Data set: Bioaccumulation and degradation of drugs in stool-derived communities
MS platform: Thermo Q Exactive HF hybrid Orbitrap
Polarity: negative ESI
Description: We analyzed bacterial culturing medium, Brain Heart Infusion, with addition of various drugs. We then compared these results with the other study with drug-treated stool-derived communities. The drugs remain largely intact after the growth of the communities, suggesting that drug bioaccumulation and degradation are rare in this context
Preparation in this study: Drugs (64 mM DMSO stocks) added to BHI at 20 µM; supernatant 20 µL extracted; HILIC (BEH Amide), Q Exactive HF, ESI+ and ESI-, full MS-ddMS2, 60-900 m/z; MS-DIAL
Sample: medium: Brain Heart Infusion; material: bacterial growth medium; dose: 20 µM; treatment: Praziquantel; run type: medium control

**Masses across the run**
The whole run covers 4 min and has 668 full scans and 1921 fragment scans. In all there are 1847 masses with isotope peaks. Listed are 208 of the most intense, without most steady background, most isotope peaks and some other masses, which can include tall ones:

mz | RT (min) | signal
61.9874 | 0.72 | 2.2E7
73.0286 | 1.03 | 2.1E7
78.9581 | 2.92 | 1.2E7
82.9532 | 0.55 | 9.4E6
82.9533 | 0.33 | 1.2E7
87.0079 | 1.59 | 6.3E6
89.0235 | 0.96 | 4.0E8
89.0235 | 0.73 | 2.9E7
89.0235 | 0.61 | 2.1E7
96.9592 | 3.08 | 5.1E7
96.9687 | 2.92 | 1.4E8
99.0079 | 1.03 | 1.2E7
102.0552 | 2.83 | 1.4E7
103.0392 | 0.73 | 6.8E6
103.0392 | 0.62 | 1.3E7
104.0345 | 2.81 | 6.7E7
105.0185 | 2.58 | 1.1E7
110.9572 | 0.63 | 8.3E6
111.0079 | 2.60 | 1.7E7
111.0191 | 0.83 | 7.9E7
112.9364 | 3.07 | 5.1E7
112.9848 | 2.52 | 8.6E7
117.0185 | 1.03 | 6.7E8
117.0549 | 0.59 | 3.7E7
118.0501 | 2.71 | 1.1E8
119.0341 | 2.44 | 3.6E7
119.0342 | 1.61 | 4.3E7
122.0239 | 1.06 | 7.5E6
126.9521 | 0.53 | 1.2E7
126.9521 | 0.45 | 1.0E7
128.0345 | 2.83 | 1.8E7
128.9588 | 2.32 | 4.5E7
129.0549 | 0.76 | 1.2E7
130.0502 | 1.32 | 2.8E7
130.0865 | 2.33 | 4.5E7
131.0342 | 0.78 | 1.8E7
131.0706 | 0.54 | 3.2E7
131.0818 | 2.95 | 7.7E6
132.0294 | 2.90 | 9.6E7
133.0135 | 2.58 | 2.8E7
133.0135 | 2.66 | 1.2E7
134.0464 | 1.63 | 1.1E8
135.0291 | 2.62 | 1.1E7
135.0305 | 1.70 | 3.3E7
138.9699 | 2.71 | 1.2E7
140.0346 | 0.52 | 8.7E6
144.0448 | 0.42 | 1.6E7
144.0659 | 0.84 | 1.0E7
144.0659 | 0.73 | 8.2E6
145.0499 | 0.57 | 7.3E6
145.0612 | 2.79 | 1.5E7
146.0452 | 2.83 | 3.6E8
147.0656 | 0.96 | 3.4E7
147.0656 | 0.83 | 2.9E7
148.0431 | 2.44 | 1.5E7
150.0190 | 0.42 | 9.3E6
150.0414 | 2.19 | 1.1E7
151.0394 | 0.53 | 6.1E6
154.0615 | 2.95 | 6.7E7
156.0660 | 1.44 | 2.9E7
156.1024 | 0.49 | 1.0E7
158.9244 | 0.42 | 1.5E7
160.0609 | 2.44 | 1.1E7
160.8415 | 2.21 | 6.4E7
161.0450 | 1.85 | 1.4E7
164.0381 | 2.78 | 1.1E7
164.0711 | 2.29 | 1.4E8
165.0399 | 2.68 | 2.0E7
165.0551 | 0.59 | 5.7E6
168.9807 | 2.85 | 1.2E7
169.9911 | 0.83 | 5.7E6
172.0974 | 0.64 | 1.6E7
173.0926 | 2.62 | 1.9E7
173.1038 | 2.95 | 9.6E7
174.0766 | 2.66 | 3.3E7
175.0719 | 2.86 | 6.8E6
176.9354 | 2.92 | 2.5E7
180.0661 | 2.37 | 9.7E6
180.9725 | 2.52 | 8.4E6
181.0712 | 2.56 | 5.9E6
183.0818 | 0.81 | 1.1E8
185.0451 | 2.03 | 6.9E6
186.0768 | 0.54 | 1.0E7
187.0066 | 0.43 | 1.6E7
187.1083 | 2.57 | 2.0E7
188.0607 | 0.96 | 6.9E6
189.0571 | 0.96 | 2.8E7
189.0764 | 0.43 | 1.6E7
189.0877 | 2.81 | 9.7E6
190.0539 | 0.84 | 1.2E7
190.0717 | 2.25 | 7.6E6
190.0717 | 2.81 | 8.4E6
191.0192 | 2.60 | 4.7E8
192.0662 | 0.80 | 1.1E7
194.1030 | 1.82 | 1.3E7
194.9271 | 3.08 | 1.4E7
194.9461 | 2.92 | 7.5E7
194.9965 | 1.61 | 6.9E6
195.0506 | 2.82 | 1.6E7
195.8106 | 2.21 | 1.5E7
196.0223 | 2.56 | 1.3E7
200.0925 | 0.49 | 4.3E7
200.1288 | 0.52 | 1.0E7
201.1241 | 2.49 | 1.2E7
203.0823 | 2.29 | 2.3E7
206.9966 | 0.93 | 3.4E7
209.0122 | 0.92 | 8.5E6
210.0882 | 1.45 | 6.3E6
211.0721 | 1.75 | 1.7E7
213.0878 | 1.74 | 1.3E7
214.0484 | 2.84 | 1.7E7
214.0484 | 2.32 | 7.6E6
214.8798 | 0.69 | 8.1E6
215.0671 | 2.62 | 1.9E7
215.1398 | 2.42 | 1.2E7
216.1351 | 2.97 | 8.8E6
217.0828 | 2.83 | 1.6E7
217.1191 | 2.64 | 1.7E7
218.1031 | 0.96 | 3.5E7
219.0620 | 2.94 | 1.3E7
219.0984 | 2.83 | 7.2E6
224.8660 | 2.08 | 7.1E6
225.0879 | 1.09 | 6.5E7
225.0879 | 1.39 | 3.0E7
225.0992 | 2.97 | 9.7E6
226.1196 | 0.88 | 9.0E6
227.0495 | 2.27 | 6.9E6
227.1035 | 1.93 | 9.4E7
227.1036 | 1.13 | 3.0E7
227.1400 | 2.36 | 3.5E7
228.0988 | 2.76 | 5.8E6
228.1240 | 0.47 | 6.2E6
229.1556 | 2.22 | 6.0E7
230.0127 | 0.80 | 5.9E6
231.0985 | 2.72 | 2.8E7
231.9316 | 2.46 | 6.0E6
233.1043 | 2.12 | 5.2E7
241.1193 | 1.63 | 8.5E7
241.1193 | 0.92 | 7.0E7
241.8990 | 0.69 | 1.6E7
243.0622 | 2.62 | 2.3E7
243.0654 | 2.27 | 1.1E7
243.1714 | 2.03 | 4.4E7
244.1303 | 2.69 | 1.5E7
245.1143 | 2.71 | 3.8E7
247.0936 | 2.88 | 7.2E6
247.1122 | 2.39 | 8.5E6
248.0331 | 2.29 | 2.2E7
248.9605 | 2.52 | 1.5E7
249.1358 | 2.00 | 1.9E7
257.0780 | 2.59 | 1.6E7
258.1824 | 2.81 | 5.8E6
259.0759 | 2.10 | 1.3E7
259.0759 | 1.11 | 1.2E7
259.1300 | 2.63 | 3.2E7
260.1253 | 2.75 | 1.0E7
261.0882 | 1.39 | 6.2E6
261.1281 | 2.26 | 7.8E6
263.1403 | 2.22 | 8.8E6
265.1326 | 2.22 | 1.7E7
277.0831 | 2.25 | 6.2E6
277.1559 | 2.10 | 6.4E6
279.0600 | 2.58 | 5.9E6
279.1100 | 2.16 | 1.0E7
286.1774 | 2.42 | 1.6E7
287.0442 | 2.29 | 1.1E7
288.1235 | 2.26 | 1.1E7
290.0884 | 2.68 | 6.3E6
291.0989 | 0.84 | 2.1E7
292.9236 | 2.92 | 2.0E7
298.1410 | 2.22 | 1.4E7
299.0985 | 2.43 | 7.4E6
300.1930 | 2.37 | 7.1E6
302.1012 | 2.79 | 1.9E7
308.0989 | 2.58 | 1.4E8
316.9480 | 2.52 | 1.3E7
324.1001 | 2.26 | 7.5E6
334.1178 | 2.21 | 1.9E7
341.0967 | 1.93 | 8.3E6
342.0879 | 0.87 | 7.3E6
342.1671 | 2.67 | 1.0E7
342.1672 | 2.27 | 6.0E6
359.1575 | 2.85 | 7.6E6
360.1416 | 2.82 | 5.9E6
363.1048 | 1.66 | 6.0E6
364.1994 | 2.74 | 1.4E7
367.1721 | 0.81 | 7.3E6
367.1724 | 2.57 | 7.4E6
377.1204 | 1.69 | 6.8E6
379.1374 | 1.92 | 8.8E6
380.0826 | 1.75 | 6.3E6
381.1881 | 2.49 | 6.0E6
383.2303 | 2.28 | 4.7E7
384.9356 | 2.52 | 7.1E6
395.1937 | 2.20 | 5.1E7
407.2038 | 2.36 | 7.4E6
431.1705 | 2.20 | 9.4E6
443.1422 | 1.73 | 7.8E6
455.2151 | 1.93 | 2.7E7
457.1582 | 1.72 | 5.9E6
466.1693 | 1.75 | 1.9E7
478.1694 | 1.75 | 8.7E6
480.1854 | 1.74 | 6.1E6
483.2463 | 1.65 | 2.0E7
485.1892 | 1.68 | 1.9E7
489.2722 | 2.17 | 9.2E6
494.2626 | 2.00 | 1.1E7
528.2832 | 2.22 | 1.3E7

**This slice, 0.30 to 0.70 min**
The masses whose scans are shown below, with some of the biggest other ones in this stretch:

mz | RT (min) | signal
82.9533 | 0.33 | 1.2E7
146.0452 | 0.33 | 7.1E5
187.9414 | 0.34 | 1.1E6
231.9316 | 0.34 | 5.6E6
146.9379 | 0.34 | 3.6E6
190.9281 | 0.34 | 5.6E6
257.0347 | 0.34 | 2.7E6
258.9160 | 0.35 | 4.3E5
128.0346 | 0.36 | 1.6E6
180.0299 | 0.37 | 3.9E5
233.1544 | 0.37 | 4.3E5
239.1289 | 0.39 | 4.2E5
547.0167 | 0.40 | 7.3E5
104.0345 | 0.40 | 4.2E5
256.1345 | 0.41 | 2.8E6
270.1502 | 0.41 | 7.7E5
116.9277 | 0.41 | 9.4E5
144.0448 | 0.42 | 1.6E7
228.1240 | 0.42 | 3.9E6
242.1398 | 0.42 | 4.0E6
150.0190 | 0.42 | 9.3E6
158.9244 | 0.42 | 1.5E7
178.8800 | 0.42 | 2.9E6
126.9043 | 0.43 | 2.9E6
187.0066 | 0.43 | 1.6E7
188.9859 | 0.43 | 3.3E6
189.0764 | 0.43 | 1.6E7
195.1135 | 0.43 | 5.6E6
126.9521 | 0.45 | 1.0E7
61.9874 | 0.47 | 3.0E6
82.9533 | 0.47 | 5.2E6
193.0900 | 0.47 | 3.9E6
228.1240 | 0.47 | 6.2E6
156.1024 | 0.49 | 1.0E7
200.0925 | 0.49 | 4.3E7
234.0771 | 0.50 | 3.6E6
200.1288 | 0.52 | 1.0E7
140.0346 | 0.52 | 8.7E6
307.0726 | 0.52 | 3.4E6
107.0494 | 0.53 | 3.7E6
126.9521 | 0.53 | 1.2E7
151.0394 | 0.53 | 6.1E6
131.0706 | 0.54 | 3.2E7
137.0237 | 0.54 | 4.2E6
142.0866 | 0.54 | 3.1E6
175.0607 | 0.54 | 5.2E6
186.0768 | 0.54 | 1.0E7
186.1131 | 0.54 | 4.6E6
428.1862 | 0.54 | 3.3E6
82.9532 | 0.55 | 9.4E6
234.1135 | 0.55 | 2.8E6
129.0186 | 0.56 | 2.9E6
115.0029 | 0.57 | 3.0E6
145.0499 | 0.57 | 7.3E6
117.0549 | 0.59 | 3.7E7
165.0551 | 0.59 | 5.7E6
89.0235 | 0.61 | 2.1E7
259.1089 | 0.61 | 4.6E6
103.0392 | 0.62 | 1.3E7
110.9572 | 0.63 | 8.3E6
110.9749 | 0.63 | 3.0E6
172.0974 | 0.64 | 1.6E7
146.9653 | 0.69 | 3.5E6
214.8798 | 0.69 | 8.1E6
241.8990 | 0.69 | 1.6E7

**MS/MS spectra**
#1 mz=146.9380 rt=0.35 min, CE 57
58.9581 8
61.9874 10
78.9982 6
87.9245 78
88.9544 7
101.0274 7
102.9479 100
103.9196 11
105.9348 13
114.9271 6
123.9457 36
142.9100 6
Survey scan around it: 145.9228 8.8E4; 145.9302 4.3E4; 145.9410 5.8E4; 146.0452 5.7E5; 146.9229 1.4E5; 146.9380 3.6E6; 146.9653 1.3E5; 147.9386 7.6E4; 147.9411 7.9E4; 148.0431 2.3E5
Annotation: Likely inorganic or metal-containing ion. Estimated probability 0.80.

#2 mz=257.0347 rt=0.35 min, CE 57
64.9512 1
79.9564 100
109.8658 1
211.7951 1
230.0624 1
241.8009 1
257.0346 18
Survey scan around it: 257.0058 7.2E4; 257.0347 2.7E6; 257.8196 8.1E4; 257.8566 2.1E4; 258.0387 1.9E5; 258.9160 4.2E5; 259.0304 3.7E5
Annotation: Likely inorganic or metal-containing ion. Estimated probability 0.65.

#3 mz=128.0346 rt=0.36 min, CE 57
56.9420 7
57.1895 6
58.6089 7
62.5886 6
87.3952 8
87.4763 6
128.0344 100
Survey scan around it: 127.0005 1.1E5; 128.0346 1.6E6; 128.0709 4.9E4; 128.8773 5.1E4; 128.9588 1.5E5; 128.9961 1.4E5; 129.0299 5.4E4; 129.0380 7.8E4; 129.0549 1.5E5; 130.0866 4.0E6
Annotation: Ion formula C5H6NO3-; adduct and structure open. A better scan would help confirm this.

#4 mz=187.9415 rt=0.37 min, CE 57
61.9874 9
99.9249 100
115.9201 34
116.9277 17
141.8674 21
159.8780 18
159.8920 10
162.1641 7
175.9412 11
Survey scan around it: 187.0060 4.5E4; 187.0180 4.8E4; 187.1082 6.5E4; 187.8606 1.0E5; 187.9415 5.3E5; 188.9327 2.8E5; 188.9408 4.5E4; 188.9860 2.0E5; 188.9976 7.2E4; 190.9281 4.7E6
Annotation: Likely inorganic or metal-containing ion. Estimated probability 0.80.

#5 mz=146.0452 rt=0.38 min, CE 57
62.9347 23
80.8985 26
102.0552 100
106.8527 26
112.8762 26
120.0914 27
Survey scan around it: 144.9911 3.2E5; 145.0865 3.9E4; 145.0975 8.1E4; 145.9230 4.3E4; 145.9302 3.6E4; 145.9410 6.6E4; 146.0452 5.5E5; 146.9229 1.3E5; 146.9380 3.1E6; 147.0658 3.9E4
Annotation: Likely formula C5H9NO4 ([M-H]-, ion C5H8NO4-). Much of the strong signal is not assigned to this ion.

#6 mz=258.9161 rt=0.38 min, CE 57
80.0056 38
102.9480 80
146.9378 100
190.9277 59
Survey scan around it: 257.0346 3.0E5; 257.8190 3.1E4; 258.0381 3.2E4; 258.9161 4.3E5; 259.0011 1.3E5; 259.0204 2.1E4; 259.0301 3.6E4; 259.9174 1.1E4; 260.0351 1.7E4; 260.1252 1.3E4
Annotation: Likely iron adduct ion: FeC4H4O8Na-. Estimated probability 0.51.

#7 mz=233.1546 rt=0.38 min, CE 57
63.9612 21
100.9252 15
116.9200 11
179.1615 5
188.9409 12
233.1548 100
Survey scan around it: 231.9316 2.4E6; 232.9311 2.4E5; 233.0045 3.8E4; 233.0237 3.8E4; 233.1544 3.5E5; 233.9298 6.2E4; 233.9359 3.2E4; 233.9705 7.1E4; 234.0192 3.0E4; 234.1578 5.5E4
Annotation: Best ion formula, uncertain: C15H21O2-.

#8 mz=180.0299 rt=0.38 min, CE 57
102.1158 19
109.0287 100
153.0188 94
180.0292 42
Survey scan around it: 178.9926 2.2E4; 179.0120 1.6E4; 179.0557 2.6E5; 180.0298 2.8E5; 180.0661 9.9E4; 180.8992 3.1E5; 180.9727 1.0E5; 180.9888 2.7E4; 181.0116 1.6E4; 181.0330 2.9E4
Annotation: Likely formula C8H7NO4 ([M-H]-, ion C8H6NO4-). Estimated probability 0.72.
Possible structures for C8H7NO4 [M-H]- (probability):
  4-(nitrosomethyl)-1,3-benzodioxol-5-ol, O=NCc1c(O)ccc2c1OCO2, p=9%
  4,6-dihydroxy-3,4-dihydro-1,3-benzoxazin-2-one, O=C1NC(O)c2cc(O)ccc2O1, p=6%
  O=C(C=NO)c1cc(O)ccc1O (in silico), p=5%
  none of these, p=80%
Annotated peaks:
  m/z 109.0287 C6H5O2- (loss of C2HNO2)
  m/z 153.0188 C7H5O4- (loss of HCN)
  m/z 180.0292 C8H6NO4- precursor

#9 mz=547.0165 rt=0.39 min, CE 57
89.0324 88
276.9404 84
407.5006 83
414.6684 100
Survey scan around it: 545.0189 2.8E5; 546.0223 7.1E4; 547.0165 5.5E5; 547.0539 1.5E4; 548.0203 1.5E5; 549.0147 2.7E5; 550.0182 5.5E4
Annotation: Likely inorganic or metal-containing ion. Estimated probability 0.65.

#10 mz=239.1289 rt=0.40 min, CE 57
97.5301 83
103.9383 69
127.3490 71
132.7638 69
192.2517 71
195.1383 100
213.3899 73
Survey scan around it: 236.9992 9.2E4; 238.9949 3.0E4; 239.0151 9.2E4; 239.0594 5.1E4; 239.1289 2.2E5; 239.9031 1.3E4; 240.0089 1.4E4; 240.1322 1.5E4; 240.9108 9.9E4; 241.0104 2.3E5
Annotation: Best ion formula, uncertain: C13H19O4-. A better scan would help confirm this. Much of the strong signal is not assigned to this ion.

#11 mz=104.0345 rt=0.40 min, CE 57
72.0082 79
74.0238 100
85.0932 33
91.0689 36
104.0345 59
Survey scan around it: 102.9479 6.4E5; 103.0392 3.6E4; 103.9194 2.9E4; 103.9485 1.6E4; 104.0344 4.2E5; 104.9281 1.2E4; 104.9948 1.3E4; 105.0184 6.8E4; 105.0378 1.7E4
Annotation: [M-H]- of C3H7NO3; best candidate, uncertain: SERINE, NC(CO)C(=O)O. A better scan would help confirm this. Estimated probability 0.69.
Possible structures for C3H7NO3 [M-H]- (probability):
  SERINE, NC(CO)C(=O)O, p=69%
  2,3-dihydroxypropanamide, NC(=O)C(O)CO, p=8%
  none of these, p=23%
Annotated peaks:
  m/z 72.0082 C2H2NO2- (loss of CH4O)
  m/z 74.0238 C2H4NO2- (loss of CH2O)
  m/z 104.0345 C3H6NO3- precursor

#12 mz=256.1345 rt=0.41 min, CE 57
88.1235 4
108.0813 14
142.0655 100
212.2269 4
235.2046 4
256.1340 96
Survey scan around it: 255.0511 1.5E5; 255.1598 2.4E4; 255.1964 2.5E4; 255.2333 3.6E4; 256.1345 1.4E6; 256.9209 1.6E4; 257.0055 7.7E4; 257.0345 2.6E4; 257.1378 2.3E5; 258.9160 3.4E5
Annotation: Likely formula C16H19NO2 ([M-H]-, ion C16H18NO2-). Estimated probability 0.74.
Annotated peaks:
  m/z 108.0813 C7H10N- (loss of C9H8O2)
  m/z 142.0655 C10H8N- (loss of C6H10O2)
  m/z 256.1340 C16H18NO2- precursor

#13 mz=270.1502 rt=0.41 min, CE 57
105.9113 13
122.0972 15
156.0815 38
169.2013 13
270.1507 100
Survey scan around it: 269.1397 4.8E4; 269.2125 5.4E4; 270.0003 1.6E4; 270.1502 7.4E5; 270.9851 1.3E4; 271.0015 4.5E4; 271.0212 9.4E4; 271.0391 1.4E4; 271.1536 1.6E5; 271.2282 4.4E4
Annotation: Best ion formula, uncertain: C17H20NO2-. Estimated probability 0.85.
Annotated peaks:
  m/z 122.0972 C8H12N- (loss of C9H8O2)
  m/z 156.0815 C11H10N- (loss of C6H10O2)
  m/z 270.1507 C17H20NO2- precursor

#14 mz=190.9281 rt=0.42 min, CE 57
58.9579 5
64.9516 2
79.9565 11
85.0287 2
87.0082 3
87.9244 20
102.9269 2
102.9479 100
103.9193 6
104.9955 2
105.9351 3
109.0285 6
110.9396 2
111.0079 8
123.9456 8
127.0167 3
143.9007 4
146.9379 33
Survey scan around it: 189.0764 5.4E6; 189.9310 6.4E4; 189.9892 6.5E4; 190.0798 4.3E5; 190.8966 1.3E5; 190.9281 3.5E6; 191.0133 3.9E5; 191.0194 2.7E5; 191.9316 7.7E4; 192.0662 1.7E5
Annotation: Likely inorganic or metal-containing ion. Estimated probability 0.80.

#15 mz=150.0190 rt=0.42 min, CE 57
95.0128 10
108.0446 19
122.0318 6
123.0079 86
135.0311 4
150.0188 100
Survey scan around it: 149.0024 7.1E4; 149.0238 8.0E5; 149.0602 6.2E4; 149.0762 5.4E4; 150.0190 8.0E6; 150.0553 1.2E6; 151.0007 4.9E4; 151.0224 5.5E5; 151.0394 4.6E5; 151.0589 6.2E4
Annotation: Best ion formula, uncertain: C7H4NO3-. Estimated probability 0.52.
Possible structures for C7H5NO3 [M-H]- (probability):
  N-(3,6-dioxocyclohexa-1,4-dien-1-yl)formamide, O=CNC1=CC(=O)C=CC1=O, p=7%
  1,3-benzoxazole-4,7-diol, Oc1ccc(O)c2ocnc12, p=6%
  O=CNC1=CC(=O)C(=O)C=C1 (in silico), p=5%
  1,3-benzoxazole-6,7-diol, Oc1ccc2ncoc2c1O, p=3%
  none of these, p=79%
Annotated peaks:
  m/z 95.0128 C5H3O2- (loss of C2HNO)
  m/z 150.0188 C7H4NO3- precursor

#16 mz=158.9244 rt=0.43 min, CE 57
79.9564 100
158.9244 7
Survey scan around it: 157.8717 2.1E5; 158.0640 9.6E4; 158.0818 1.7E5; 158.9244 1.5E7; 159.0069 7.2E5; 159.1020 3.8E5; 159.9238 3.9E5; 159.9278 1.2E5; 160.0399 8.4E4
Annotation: [M-H]- of CH4O3S3; best candidate, uncertain: (sulfodisulfanyl)methane, CSSS(=O)(=O)O. A better scan would help confirm this. Estimated probability 0.69.
Possible structures for CH4O3S3 [M-H]- (probability):
  (sulfodisulfanyl)methane, CSSS(=O)(=O)O, p=69%
  none of these, p=31%

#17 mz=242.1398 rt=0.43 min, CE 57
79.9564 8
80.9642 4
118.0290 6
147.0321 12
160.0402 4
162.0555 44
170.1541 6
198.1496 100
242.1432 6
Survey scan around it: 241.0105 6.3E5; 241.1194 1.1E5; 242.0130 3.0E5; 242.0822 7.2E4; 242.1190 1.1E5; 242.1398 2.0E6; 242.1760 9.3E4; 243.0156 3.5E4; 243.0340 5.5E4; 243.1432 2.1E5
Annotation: Best ion formula, uncertain: C12H20NO4-. Estimated probability 0.56.
Annotated peaks:
  m/z 118.0290 C7H4NO-
  m/z 162.0555 C9H8NO2-
  m/z 170.1541 C10H20NO- (loss of C2O3)
  m/z 198.1496 C11H20NO2- (loss of CO2)

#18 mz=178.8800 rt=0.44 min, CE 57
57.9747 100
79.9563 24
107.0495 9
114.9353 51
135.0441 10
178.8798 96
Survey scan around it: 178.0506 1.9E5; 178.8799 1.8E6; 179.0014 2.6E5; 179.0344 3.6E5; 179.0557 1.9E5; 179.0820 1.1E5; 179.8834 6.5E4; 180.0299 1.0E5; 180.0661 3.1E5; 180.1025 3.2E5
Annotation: Likely inorganic or metal-containing ion. Estimated probability 0.80.

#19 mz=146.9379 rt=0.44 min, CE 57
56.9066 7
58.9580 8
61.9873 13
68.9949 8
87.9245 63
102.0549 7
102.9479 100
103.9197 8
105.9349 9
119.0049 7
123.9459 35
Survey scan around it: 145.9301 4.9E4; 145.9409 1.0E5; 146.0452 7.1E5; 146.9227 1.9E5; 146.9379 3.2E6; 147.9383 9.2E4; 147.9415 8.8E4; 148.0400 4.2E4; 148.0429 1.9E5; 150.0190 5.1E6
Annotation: Likely inorganic or metal-containing ion. Estimated probability 0.80.

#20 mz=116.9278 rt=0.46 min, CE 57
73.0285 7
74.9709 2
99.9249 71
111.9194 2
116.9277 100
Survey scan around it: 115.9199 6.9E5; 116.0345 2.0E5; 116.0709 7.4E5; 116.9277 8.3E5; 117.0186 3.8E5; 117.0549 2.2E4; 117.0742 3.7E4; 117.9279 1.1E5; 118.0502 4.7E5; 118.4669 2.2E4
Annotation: Likely inorganic or metal-containing ion. Estimated probability 0.65.

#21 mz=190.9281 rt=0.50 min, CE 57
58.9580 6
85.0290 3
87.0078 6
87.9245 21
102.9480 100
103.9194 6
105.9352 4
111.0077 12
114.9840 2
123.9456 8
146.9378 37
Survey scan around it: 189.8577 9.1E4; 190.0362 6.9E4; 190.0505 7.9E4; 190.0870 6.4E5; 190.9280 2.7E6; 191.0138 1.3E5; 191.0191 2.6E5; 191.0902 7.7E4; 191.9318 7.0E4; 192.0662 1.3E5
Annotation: Likely inorganic or metal-containing ion. Estimated probability 0.80.

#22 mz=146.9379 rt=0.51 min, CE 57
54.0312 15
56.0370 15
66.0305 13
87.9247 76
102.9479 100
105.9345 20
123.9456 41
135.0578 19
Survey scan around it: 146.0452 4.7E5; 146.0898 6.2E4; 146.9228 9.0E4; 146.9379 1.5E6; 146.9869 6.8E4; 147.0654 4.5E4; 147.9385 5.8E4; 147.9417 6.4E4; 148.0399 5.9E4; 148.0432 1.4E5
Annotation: Likely iron adduct ion: FeC2H3O4-. Estimated probability 0.96.

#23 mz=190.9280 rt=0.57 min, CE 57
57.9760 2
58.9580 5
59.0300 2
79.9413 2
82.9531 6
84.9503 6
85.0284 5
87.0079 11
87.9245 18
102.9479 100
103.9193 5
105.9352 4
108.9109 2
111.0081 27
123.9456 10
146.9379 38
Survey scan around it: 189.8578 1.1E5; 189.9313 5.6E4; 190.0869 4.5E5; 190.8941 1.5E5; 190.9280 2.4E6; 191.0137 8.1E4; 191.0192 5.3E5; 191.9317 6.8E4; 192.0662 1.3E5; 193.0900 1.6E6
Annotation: Likely inorganic or metal-containing ion. Estimated probability 0.80.

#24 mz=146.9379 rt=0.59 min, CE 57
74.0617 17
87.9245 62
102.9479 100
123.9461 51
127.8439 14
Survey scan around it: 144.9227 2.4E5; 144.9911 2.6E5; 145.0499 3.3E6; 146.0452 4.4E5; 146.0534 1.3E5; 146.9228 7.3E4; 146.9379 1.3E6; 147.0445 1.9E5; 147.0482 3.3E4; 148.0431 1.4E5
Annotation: Likely iron adduct ion: FeC2H3O4-. Estimated probability 0.96.

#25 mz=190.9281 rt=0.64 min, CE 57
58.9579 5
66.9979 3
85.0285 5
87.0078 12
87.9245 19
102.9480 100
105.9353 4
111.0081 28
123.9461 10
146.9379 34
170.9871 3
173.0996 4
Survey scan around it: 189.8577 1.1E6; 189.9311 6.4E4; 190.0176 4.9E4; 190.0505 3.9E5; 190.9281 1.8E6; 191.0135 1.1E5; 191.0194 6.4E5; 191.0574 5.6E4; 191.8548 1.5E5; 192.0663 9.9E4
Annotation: Likely inorganic or metal-containing ion. Estimated probability 0.80.

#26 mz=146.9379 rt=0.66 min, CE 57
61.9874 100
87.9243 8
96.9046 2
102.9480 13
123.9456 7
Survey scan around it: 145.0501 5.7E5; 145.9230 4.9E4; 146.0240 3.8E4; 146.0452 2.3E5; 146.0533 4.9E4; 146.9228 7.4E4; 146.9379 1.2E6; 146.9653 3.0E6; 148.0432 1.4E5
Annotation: Likely inorganic or metal-containing ion. A better scan would help confirm this. Estimated probability 0.78. The spectrum may be mixed.

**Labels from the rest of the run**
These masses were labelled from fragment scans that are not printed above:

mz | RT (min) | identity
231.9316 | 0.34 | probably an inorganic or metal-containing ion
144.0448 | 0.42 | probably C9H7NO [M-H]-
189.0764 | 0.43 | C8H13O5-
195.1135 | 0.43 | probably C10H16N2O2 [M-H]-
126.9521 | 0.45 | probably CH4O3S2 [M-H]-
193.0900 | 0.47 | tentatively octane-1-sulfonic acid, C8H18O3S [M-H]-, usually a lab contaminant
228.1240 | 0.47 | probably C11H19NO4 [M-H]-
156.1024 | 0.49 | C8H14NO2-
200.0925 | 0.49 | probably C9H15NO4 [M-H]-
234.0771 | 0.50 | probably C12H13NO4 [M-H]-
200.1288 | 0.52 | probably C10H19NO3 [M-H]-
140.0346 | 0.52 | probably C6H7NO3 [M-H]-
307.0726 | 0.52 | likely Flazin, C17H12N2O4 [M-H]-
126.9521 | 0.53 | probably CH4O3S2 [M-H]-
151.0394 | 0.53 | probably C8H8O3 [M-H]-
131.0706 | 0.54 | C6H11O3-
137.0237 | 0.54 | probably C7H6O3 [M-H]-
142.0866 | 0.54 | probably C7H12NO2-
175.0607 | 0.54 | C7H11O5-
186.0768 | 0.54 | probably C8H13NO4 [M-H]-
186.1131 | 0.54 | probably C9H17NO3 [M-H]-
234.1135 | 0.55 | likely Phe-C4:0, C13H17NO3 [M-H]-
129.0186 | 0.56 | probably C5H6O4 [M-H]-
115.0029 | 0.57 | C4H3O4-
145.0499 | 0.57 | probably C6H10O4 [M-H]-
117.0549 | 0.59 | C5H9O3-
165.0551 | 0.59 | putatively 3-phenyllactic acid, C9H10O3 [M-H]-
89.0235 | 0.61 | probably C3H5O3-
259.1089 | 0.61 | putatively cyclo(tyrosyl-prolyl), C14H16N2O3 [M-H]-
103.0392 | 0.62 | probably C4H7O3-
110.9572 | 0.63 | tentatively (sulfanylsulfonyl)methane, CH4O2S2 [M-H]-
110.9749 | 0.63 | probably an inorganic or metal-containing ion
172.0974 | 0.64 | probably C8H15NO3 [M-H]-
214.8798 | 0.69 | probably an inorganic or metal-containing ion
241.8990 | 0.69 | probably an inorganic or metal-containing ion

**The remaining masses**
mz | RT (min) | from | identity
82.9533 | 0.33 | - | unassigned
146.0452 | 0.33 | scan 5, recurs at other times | probably C5H9NO4 [M-H]- (the spectrum may be mixed) (perhaps background, or a peak's tail)
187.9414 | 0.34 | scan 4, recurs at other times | probably an inorganic or metal-containing ion (perhaps background, or a peak's tail)
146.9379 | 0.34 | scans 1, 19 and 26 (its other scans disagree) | probably an inorganic or metal-containing ion
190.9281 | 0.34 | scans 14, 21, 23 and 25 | probably an inorganic or metal-containing ion
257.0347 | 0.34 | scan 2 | probably an inorganic or metal-containing ion
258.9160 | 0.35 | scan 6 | probably an iron adduct ion
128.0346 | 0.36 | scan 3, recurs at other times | probably C5H6NO3- (perhaps background, or a peak's tail)
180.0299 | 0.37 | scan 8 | probably C8H7NO4 [M-H]-
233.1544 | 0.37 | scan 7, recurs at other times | tentatively C15H21O2- (perhaps background, or a peak's tail)
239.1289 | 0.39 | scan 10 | tentatively C13H19O4- (the spectrum may be mixed)
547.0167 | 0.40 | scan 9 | probably an inorganic or metal-containing ion
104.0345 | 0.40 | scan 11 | tentatively SERINE, C3H7NO3 [M-H]-
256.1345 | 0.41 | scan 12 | probably C16H19NO2 [M-H]-
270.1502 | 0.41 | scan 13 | tentatively C17H20NO2-
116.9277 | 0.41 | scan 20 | probably an inorganic or metal-containing ion
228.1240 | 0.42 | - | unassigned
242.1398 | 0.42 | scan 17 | tentatively C12H20NO4-
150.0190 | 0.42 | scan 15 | tentatively C7H4NO3-
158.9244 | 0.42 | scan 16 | tentatively (sulfodisulfanyl)methane, CH4O3S3 [M-H]-
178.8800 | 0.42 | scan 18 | probably an inorganic or metal-containing ion
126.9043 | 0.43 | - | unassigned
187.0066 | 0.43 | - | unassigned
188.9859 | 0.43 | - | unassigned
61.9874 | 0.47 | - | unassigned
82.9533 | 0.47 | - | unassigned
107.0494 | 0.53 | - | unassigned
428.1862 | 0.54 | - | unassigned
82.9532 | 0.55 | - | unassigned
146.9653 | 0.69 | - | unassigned